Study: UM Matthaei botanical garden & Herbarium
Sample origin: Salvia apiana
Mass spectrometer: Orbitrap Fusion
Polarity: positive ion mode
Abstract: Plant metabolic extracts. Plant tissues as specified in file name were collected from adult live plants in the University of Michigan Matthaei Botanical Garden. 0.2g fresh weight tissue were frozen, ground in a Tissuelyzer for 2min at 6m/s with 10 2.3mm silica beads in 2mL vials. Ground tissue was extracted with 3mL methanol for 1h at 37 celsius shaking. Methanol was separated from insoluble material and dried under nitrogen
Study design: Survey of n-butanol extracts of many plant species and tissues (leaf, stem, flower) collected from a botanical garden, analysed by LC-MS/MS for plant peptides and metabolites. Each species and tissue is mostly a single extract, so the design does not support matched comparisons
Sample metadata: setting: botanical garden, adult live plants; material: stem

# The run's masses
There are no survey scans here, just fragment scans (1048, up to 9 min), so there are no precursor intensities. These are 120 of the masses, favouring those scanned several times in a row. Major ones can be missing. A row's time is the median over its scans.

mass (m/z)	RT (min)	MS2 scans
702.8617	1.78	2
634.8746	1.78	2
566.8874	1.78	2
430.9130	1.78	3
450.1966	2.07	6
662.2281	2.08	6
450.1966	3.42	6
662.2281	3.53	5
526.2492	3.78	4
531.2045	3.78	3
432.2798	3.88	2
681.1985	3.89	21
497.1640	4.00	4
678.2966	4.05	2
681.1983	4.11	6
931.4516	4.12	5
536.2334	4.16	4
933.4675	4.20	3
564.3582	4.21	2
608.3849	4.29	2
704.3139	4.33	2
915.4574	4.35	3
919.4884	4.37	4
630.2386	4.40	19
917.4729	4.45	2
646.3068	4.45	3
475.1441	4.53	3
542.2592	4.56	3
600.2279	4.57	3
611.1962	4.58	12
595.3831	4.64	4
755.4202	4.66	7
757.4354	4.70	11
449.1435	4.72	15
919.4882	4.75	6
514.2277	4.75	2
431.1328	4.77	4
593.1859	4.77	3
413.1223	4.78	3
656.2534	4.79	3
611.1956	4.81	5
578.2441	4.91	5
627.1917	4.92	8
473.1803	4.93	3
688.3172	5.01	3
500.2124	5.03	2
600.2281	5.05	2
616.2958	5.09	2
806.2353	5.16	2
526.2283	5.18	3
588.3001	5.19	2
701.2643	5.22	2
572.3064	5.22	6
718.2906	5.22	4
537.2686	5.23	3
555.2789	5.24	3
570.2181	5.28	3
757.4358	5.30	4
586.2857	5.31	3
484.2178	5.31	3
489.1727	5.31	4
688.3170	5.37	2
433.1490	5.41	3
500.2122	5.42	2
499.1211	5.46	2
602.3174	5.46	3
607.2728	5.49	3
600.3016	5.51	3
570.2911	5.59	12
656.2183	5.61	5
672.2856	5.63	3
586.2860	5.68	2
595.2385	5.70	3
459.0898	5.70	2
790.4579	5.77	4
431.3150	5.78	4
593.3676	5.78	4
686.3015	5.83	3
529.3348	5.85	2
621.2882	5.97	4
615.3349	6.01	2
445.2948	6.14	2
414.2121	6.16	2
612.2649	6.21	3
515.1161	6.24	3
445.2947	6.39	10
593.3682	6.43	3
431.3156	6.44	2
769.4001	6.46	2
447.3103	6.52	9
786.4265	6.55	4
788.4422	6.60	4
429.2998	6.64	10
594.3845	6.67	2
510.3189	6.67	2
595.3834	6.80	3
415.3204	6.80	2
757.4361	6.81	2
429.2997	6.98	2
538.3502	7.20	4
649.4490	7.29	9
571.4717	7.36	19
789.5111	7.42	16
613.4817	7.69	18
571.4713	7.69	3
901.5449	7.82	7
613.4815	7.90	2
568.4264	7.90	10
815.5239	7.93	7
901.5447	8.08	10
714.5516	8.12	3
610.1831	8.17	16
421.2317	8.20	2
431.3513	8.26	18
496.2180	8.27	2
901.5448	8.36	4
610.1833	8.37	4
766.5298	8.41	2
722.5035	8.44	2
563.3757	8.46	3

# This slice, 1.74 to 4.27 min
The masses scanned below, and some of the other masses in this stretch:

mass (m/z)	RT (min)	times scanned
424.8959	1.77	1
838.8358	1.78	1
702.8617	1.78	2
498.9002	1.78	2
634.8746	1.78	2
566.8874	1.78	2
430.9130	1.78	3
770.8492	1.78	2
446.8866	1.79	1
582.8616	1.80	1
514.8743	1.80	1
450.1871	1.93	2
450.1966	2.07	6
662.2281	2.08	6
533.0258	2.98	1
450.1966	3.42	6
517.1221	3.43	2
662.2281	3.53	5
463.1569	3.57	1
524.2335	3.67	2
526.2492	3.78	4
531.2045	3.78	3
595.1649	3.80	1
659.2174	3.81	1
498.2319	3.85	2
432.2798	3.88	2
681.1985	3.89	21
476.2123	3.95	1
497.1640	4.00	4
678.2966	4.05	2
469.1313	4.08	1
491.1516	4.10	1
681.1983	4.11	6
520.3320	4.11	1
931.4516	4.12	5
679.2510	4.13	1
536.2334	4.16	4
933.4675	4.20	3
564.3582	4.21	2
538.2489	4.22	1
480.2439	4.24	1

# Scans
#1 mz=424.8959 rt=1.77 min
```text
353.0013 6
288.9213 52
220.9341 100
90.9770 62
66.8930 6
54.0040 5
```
Reads as inorganic or metal-containing ion. This scan alone may not settle the call. (p = 0.67)

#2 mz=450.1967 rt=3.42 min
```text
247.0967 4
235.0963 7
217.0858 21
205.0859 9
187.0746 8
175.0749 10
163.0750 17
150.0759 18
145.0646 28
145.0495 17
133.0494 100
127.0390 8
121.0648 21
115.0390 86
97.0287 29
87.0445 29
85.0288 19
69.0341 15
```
[M+NH4]+ of C19H28O11: osmanthuside H, OCC1(O)COC(OCC2OC(OCCc3ccc(O)cc3)C(O)C(O)C2O)C1O, or an isomer much like it. (p = 0.92).
Annotated peaks: 247.0967: C14H15O4+; 235.0963: C13H15O4+; 217.0858: C13H13O3+; 205.0859: C12H13O3+; 187.0746: C12H11O2+; 175.0749: C11H11O2+; 163.0750: C10H11O2+; 150.0759: C5H12NO4+; 145.0646: C10H9O+; 145.0495: C6H9O4+; 133.0494: C5H9O4+; 127.0390: C6H7O3+; 121.0648: C8H9O+; 115.0390: C5H7O3+; 97.0287: C5H5O2+; 87.0445: C4H7O2+; 85.0288: C4H5O2+; 69.0341: C4H5O+

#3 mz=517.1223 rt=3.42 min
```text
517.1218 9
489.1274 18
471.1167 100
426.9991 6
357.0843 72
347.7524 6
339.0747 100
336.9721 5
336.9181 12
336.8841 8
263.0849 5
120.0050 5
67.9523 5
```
Mass differences fit CO to 489.1274, CH2O2 to 471.1167. Ranked ion formulas (unconfirmed): C27H21N2O9+, score 0.24; C21H26ClN2O11+, score 0.20. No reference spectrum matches.

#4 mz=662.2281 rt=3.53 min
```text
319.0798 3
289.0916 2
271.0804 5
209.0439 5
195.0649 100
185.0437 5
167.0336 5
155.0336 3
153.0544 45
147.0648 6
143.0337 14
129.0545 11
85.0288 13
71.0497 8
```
Ion C28H40NO17+, likely [M+NH4]+ of C28H36O17; structure open. (p = 0.98).
Annotated peaks: 271.0804: C12H15O7+; 209.0439: C10H9O5+; 195.0649: C10H11O4+; 185.0437: C8H9O5+; 167.0336: C8H7O4+; 153.0544: C8H9O3+; 147.0648: C6H11O4+; 143.0337: C6H7O4+; 129.0545: C6H9O3+; 85.0288: C4H5O2+; 71.0497: C4H7O+

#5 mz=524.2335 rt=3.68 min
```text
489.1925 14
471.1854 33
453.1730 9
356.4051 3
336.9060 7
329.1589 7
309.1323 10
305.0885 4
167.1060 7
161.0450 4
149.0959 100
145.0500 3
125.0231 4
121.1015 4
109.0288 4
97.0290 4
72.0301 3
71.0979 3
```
Ion C22H38NO13+, likely [M+NH4]+ of C22H34O13; structure open. (p = 0.97).
Annotated peaks: 471.1854: C22H31O11+ loss of 2 H2O + NH3; 453.1730: C22H29O10+; 329.1589: C16H25O7+; 167.1060: C10H15O2+; 149.0959: C10H13O+; 121.1015: C9H13+; 109.0288: C6H5O2+; 97.0290: C5H5O2+

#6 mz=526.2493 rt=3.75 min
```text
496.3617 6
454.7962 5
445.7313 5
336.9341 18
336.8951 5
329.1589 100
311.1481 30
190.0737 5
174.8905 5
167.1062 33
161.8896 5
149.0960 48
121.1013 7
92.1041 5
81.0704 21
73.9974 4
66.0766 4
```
Ion C22H40NO13+, likely [M+NH4]+ of C22H36O13; structure open. This scan alone may not settle the call. (p = 0.93).
Annotated peaks: 329.1589: C16H25O7+; 167.1062: C10H15O2+; 149.0960: C10H13O+; 121.1013: C9H13+; 81.0704: C6H9+

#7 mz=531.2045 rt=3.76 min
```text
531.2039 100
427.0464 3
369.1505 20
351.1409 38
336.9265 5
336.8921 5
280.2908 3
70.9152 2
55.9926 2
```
Comes out with scan 6, and together they fit one molecule, C22H36O13, as [M+NH4]+ there and [M+Na]+ here. So this ion is probably C22H36NaO13+.
Annotated peaks: 531.2039: C22H36NaO13+ (precursor); 369.1505: C16H26NaO8+; 351.1409: C16H24NaO7+
Possible structures for C22H36O13 [M+Na]+ (probability): CC1(O)CC(OC2OC(CO)C(O)C(O)C2O)C2C=COC(CC3OC(CO)C(O)C(O)C3O)C21 (in silico) 0.07; 6-O-Oleuropeoylsucrose, CC(C)(O)C1CC=C(C(=O)OCC2OC(OC3(CO)OC(CO)C(O)C3O)C(O)C(O)C2O)CC1 0.04; something else 0.89

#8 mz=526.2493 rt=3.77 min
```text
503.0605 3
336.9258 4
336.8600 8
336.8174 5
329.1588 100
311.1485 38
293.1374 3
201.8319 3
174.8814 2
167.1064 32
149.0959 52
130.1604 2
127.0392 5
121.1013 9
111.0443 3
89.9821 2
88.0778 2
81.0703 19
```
[M+NH4]+ of C22H36O13; a weak lead is 6-O-Oleuropeoylsucrose, CC(C)(O)C1CC=C(C(=O)OCC2OC(OC3(CO)OC(CO)C(O)C3O)C(O)C(O)C2O)CC1 or something close to it. (p = 0.51). Likely class: Saccharolipids.
Annotated peaks: 329.1588: C16H25O7+; 167.1064: C10H15O2+; 149.0959: C10H13O+; 127.0392: C6H7O3+; 121.1013: C9H13+; 81.0703: C6H9+
Possible structures for C22H36O13 [M+NH4]+ (probability): 6-O-Oleuropeoylsucrose, CC(C)(O)C1CC=C(C(=O)OCC2OC(OC3(CO)OC(CO)C(O)C3O)C(O)C(O)C2O)CC1 0.39; something else 0.61

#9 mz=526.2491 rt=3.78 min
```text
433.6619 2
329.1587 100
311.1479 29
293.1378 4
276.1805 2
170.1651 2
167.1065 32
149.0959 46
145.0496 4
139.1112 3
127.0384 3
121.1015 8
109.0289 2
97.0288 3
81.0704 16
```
[M+NH4]+ of C22H36O13; a weak lead is 6-O-Oleuropeoylsucrose, CC(C)(O)C1CC=C(C(=O)OCC2OC(OC3(CO)OC(CO)C(O)C3O)C(O)C(O)C2O)CC1 or something close to it. (p = 0.51).
Annotated peaks: 329.1587: C16H25O7+; 167.1065: C10H15O2+; 149.0959: C10H13O+; 145.0496: C6H9O4+; 121.1015: C9H13+; 81.0704: C6H9+
Possible structures for C22H36O13 [M+NH4]+ (probability): 6-O-Oleuropeoylsucrose, CC(C)(O)C1CC=C(C(=O)OCC2OC(OC3(CO)OC(CO)C(O)C3O)C(O)C(O)C2O)CC1 0.39; something else 0.61

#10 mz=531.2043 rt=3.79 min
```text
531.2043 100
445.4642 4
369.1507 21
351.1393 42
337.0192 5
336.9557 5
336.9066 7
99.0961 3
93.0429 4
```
Appears at about the same time as scan 8, and the two masses fit one molecule, C22H36O13, as [M+NH4]+ there and [M+Na]+ here. The ion is then C22H36NaO13+.

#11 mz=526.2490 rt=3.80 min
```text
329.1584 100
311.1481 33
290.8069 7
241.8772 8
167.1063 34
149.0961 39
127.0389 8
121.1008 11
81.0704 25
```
[M+NH4]+ of C22H36O13; a weak lead is 6-O-Oleuropeoylsucrose, CC(C)(O)C1CC=C(C(=O)OCC2OC(OC3(CO)OC(CO)C(O)C3O)C(O)C(O)C2O)CC1 or something close to it. (p = 0.51). Likely class: Saccharolipids.
Annotated peaks: 329.1584: C16H25O7+; 167.1063: C10H15O2+; 149.0961: C10H13O+; 127.0389: C6H7O3+; 121.1008: C9H13+; 81.0704: C6H9+
Possible structures for C22H36O13 [M+NH4]+ (probability): 6-O-Oleuropeoylsucrose, CC(C)(O)C1CC=C(C(=O)OCC2OC(OC3(CO)OC(CO)C(O)C3O)C(O)C(O)C2O)CC1 0.39; something else 0.61

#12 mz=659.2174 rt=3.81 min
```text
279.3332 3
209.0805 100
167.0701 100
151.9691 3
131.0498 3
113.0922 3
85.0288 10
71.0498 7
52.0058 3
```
Best ion formula, uncertain: C27H40NaO17+. This scan alone may not settle the call. (p = 0.66).
Annotated peaks: 209.0805: C11H13O4+; 167.0701: C9H11O3+; 85.0288: C4H5O2+; 71.0498: C4H7O+

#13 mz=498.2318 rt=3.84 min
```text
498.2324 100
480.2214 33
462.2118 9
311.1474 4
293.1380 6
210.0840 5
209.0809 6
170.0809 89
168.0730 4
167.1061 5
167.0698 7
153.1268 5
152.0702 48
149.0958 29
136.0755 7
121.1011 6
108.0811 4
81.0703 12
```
Ion C24H36NO10+, likely [M+H]+ of C24H35NO10; structure open. (p = 0.84).
Annotated peaks: 498.2324: C24H36NO10+ (precursor); 480.2214: C24H34NO9+ loss of H2O; 462.2118: C24H32NO8+ loss of 2 H2O; 311.1474: C16H23O6+; 293.1380: C16H21O5+; 209.0809: C11H13O4+; 170.0809: C8H12NO3+; 167.1061: C10H15O2+; 167.0698: C9H11O3+; 153.1268: C10H17O+; 152.0702: C8H10NO2+; 149.0958: C10H13O+; 136.0755: C8H10NO+; 121.1011: C9H13+; 108.0811: C7H10N+; 81.0703: C6H9+

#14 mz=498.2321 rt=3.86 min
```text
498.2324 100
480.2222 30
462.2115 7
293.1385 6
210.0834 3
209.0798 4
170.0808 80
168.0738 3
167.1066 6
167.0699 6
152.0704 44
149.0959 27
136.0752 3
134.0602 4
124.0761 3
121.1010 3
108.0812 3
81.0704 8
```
Ion formula C24H36NO10+; adduct and structure open. (p = 0.96).
Annotated peaks: 498.2324: C24H36NO10+ (precursor); 480.2222: C24H34NO9+ loss of H2O; 462.2115: C24H32NO8+ loss of 2 H2O; 293.1385: C16H21O5+; 209.0798: C11H13O4+; 170.0808: C8H12NO3+; 167.1066: C10H15O2+; 167.0699: C9H11O3+; 152.0704: C8H10NO2+; 149.0959: C10H13O+; 134.0602: C8H8NO+; 121.1010: C9H13+; 81.0704: C6H9+

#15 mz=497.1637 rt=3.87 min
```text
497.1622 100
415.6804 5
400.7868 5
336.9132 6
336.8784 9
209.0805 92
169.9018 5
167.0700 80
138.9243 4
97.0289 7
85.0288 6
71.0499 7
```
Low-mass fragments fit 97.0289 C5H5O2+, 85.0288 C4H5O2+, 71.0499 C4H7O+. Ranked ion formulas (unconfirmed): C23H29O12+, score 0.39; C21H30NaO12+, score 0.12. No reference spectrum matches.

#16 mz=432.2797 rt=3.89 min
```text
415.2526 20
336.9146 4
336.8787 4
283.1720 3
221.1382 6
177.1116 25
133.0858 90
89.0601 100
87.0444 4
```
Likely Nonaethylene glycol, OCCOCCOCCOCCOCCOCCOCCOCCOCCO (C18H38O10, [M+NH4]+). (p = 0.88).
Annotated peaks: 415.2526: C18H39O10+ loss of NH3; 221.1382: C10H21O5+ from *CCOCCOCCOCCOCCO; 177.1116: C8H17O4+ from *CCOCCOCCOCCO; 133.0858: C6H13O3+ from *CCOCCOCCO; 89.0601: C4H9O2+ from *CCOCCO; 87.0444: C4H7O2+
Possible structures for C18H38O10 [M+NH4]+ (probability): Nonaethylene glycol, OCCOCCOCCOCCOCCOCCOCCOCCOCCO 0.88; something else 0.12

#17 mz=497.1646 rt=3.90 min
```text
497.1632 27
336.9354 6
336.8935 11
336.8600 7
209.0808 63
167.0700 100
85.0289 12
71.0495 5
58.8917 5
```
Best ion formula, uncertain: C23H29O12+. This ion alone may not settle the call. (p = 0.61).
Annotated peaks: 497.1632: C23H29O12+ (precursor); 209.0808: C11H13O4+; 167.0700: C9H11O3+; 85.0289: C4H5O2+; 71.0495: C4H7O+

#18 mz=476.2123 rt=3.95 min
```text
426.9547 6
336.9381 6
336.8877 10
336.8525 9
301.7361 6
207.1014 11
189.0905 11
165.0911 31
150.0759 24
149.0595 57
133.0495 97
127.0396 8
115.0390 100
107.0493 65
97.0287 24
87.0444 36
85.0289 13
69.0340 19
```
Ion formula C21H34NO11+; adduct and structure open. (p = 1.00).
Annotated peaks: 207.1014: C12H15O3+; 189.0905: C12H13O2+; 165.0911: C10H13O2+; 150.0759: C5H12NO4+; 149.0595: C9H9O2+; 133.0495: C5H9O4+; 127.0396: C6H7O3+; 115.0390: C5H7O3+; 107.0493: C7H7O+; 97.0287: C5H5O2+; 87.0444: C4H7O2+; 85.0289: C4H5O2+; 69.0340: C4H5O+

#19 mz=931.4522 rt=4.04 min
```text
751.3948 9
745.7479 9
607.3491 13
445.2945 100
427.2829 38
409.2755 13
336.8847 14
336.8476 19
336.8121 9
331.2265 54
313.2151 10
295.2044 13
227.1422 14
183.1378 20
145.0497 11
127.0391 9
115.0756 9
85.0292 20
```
Ion C45H71O20+, likely [M+H]+ of C45H70O20; structure open. (p = 0.79).
Annotated peaks: 751.3948: C32H63O19+; 607.3491: C33H51O10+; 445.2945: C27H41O5+; 427.2829: C27H39O4+; 409.2755: C27H37O3+; 331.2265: C21H31O3+; 313.2151: C21H29O2+; 295.2044: C21H27O+; 227.1422: C16H19O+; 183.1378: C11H19O2+; 145.0497: C6H9O4+; 127.0391: C6H7O3+; 115.0756: C6H11O2+; 85.0292: C4H5O2+

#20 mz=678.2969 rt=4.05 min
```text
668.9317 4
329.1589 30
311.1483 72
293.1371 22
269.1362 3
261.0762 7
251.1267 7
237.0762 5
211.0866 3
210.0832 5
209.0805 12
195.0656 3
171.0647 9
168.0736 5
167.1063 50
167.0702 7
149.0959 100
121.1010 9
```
Ion C30H48NO16+, likely [M+NH4]+ of C30H44O16; structure open. (p = 0.96).
Annotated peaks: 329.1589: C16H25O7+; 311.1483: C16H23O6+; 293.1371: C16H21O5+; 261.0762: C14H13O5+; 251.1267: C14H19O4+; 237.0762: C12H13O5+; 209.0805: C11H13O4+; 171.0647: C8H11O4+; 167.1063: C10H15O2+; 167.0702: C9H11O3+; 149.0959: C10H13O+; 121.1010: C9H13+

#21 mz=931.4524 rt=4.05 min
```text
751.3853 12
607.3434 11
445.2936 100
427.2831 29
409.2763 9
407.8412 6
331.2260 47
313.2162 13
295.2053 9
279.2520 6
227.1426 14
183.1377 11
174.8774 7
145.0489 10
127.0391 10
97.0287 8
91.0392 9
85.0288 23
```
Ion C45H71O20+, likely [M+H]+ of C45H70O20; structure open. (p = 0.81). Likely class: Steroids and steroid derivatives.
Annotated peaks: 445.2936: C27H41O5+; 427.2831: C27H39O4+; 331.2260: C21H31O3+; 313.2162: C21H29O2+; 295.2053: C21H27O+; 227.1426: C16H19O+; 183.1377: C11H19O2+; 145.0489: C6H9O4+; 127.0391: C6H7O3+; 97.0287: C5H5O2+; 91.0392: C3H7O3+; 85.0288: C4H5O2+

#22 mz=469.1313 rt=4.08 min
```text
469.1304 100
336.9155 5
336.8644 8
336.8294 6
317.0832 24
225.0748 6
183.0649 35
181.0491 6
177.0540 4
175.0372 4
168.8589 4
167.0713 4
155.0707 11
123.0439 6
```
Ion C19H26NaO12+, likely [M+Na]+ of C19H26O12; structure open. (p = 0.95).
Annotated peaks: 469.1304: C19H26NaO12+ (precursor); 317.0832: C11H18NaO9+; 225.0748: C11H13O5+; 183.0649: C9H11O4+; 181.0491: C9H9O4+; 177.0540: C10H9O3+; 175.0372: C8H8NaO3+; 155.0707: C8H11O3+; 123.0439: C7H7O2+

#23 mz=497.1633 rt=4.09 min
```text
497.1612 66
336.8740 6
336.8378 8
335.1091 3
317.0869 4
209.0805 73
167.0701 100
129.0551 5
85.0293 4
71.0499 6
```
Best ion formula, uncertain: C21H30NaO12+. This scan alone may not settle the call. (p = 0.86).
Annotated peaks: 497.1612: C21H30NaO12+ (precursor); 209.0805: C11H13O4+; 167.0701: C9H11O3+; 129.0551: C6H9O3+; 85.0293: C4H5O2+; 71.0499: C4H7O+

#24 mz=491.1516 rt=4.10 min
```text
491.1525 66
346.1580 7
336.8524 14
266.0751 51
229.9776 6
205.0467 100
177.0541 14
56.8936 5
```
Ion C22H28NaO11+, likely [M+Na]+ of C22H28O11; structure open. (p = 0.95).
Annotated peaks: 491.1525: C22H28NaO11+ (precursor); 266.0751: C11H15NaO6+•; 205.0467: C9H10NaO4+; 177.0541: C10H9O3+
Possible structures for C22H28O11 [M+Na]+ (probability): COc1cc(C(=O)C(CO)Oc2c(OC)cc(C(O)C(O)CO)cc2OC)cc(OC)c1O (in silico) 0.19; something else 0.81

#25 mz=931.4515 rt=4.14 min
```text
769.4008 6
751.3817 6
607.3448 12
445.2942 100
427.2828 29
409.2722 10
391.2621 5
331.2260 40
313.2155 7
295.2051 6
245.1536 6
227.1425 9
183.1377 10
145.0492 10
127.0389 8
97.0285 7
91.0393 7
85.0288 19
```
Ion C45H71O20+, likely [M+H]+ of C45H70O20; structure open. (p = 0.82).
Annotated peaks: 769.4008: C39H61O15+; 607.3448: C33H51O10+; 445.2942: C27H41O5+; 427.2828: C27H39O4+; 409.2722: C27H37O3+; 391.2621: C27H35O2+; 331.2260: C21H31O3+; 313.2155: C21H29O2+; 295.2051: C21H27O+; 245.1536: C16H21O2+; 227.1425: C16H19O+; 183.1377: C11H19O2+; 145.0492: C6H9O4+; 127.0389: C6H7O3+; 97.0285: C5H5O2+; 91.0393: C3H7O3+; 85.0288: C4H5O2+

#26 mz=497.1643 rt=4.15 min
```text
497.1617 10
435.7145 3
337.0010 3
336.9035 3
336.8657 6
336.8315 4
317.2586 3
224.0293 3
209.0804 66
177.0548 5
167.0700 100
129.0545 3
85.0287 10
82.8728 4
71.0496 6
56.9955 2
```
Best ion formula, uncertain: C21H30NaO12+. This scan alone may not settle the call. (p = 0.68).
Annotated peaks: 497.1617: C21H30NaO12+ (precursor); 209.0804: C11H13O4+; 177.0548: C10H9O3+; 167.0700: C9H11O3+; 85.0287: C4H5O2+; 71.0496: C4H7O+

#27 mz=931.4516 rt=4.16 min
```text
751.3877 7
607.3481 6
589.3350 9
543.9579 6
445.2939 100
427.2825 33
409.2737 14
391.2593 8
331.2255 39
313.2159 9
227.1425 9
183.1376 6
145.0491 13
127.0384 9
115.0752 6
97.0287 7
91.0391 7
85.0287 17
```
Ion C45H71O20+, likely [M+H]+ of C45H70O20; structure open. (p = 0.81).
Annotated peaks: 751.3877: C39H59O14+; 607.3481: C33H51O10+; 589.3350: C33H49O9+; 445.2939: C27H41O5+; 427.2825: C27H39O4+; 409.2737: C27H37O3+; 331.2255: C21H31O3+; 313.2159: C21H29O2+; 227.1425: C16H19O+; 183.1376: C11H19O2+; 145.0491: C6H9O4+; 127.0384: C6H7O3+; 115.0752: C6H11O2+; 97.0287: C5H5O2+; 91.0391: C3H7O3+; 85.0287: C4H5O2+

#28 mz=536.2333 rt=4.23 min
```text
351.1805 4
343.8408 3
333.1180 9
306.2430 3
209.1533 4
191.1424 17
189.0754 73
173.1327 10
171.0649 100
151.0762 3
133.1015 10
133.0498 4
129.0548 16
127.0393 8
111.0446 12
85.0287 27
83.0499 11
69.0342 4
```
Ion C23H38NO13+, likely [M+NH4]+ of C23H34O13; structure open. (p = 0.97).
Annotated peaks: 333.1180: C14H21O9+; 191.1424: C13H19O+; 189.0754: C8H13O5+; 173.1327: C13H17+; 171.0649: C8H11O4+; 133.1015: C10H13+; 133.0498: C5H9O4+; 129.0548: C6H9O3+; 127.0393: C6H7O3+; 111.0446: C6H7O2+; 85.0287: C4H5O2+; 83.0499: C5H7O+

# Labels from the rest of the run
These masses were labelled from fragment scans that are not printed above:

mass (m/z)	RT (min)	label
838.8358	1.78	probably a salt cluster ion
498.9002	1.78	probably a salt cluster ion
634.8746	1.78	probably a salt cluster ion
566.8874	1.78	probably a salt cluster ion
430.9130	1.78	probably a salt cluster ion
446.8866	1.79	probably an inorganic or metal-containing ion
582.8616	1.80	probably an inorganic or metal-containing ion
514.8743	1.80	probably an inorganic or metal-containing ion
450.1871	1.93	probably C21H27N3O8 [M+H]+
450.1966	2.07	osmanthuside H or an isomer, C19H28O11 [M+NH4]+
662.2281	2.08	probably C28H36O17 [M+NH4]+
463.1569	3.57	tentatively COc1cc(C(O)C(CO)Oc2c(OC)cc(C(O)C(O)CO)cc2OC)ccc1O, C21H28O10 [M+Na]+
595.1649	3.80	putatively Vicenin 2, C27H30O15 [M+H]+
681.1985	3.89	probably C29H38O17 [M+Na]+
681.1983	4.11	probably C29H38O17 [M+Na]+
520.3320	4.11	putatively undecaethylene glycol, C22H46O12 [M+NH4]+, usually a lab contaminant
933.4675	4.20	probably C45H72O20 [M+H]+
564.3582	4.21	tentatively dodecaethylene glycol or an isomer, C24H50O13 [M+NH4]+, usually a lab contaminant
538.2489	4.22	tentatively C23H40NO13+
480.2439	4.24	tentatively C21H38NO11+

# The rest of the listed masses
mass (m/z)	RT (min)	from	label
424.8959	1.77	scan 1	probably an inorganic or metal-containing ion
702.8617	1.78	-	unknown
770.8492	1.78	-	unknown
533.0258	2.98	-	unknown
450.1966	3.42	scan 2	osmanthuside H or an isomer, C19H28O11 [M+NH4]+
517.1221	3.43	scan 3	unknown
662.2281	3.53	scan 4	probably C28H36O17 [M+NH4]+
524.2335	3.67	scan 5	probably C22H34O13 [M+NH4]+
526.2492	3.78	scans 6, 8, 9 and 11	tentatively 6-O-Oleuropeoylsucrose or an isomer, C22H36O13 [M+NH4]+
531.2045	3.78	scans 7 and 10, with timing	probably [M+Na]+ of the molecule that gives 526.2492 (tentatively 6-O-Oleuropeoylsucrose or an isomer)
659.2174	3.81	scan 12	tentatively C27H40NaO17+
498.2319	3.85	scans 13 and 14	probably C24H35NO10 [M+H]+
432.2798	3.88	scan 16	likely Nonaethylene glycol, C18H38O10 [M+NH4]+, usually a lab contaminant
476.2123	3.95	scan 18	C21H34NO11+
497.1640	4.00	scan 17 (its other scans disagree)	tentatively C23H29O12+
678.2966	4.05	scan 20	probably C30H44O16 [M+NH4]+
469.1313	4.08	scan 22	probably C19H26O12 [M+Na]+
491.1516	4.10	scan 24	probably C22H28O11 [M+Na]+
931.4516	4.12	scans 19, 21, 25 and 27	probably C45H70O20 [M+H]+
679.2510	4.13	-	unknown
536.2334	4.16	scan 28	probably C23H34O13 [M+NH4]+

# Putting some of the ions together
- At 3.78 min, 2 masses probably come from one molecule, tentatively 6-O-Oleuropeoylsucrose or an isomer (C22H36O13): 526.2492 [M+NH4]+ and 531.2045 [M+Na]+.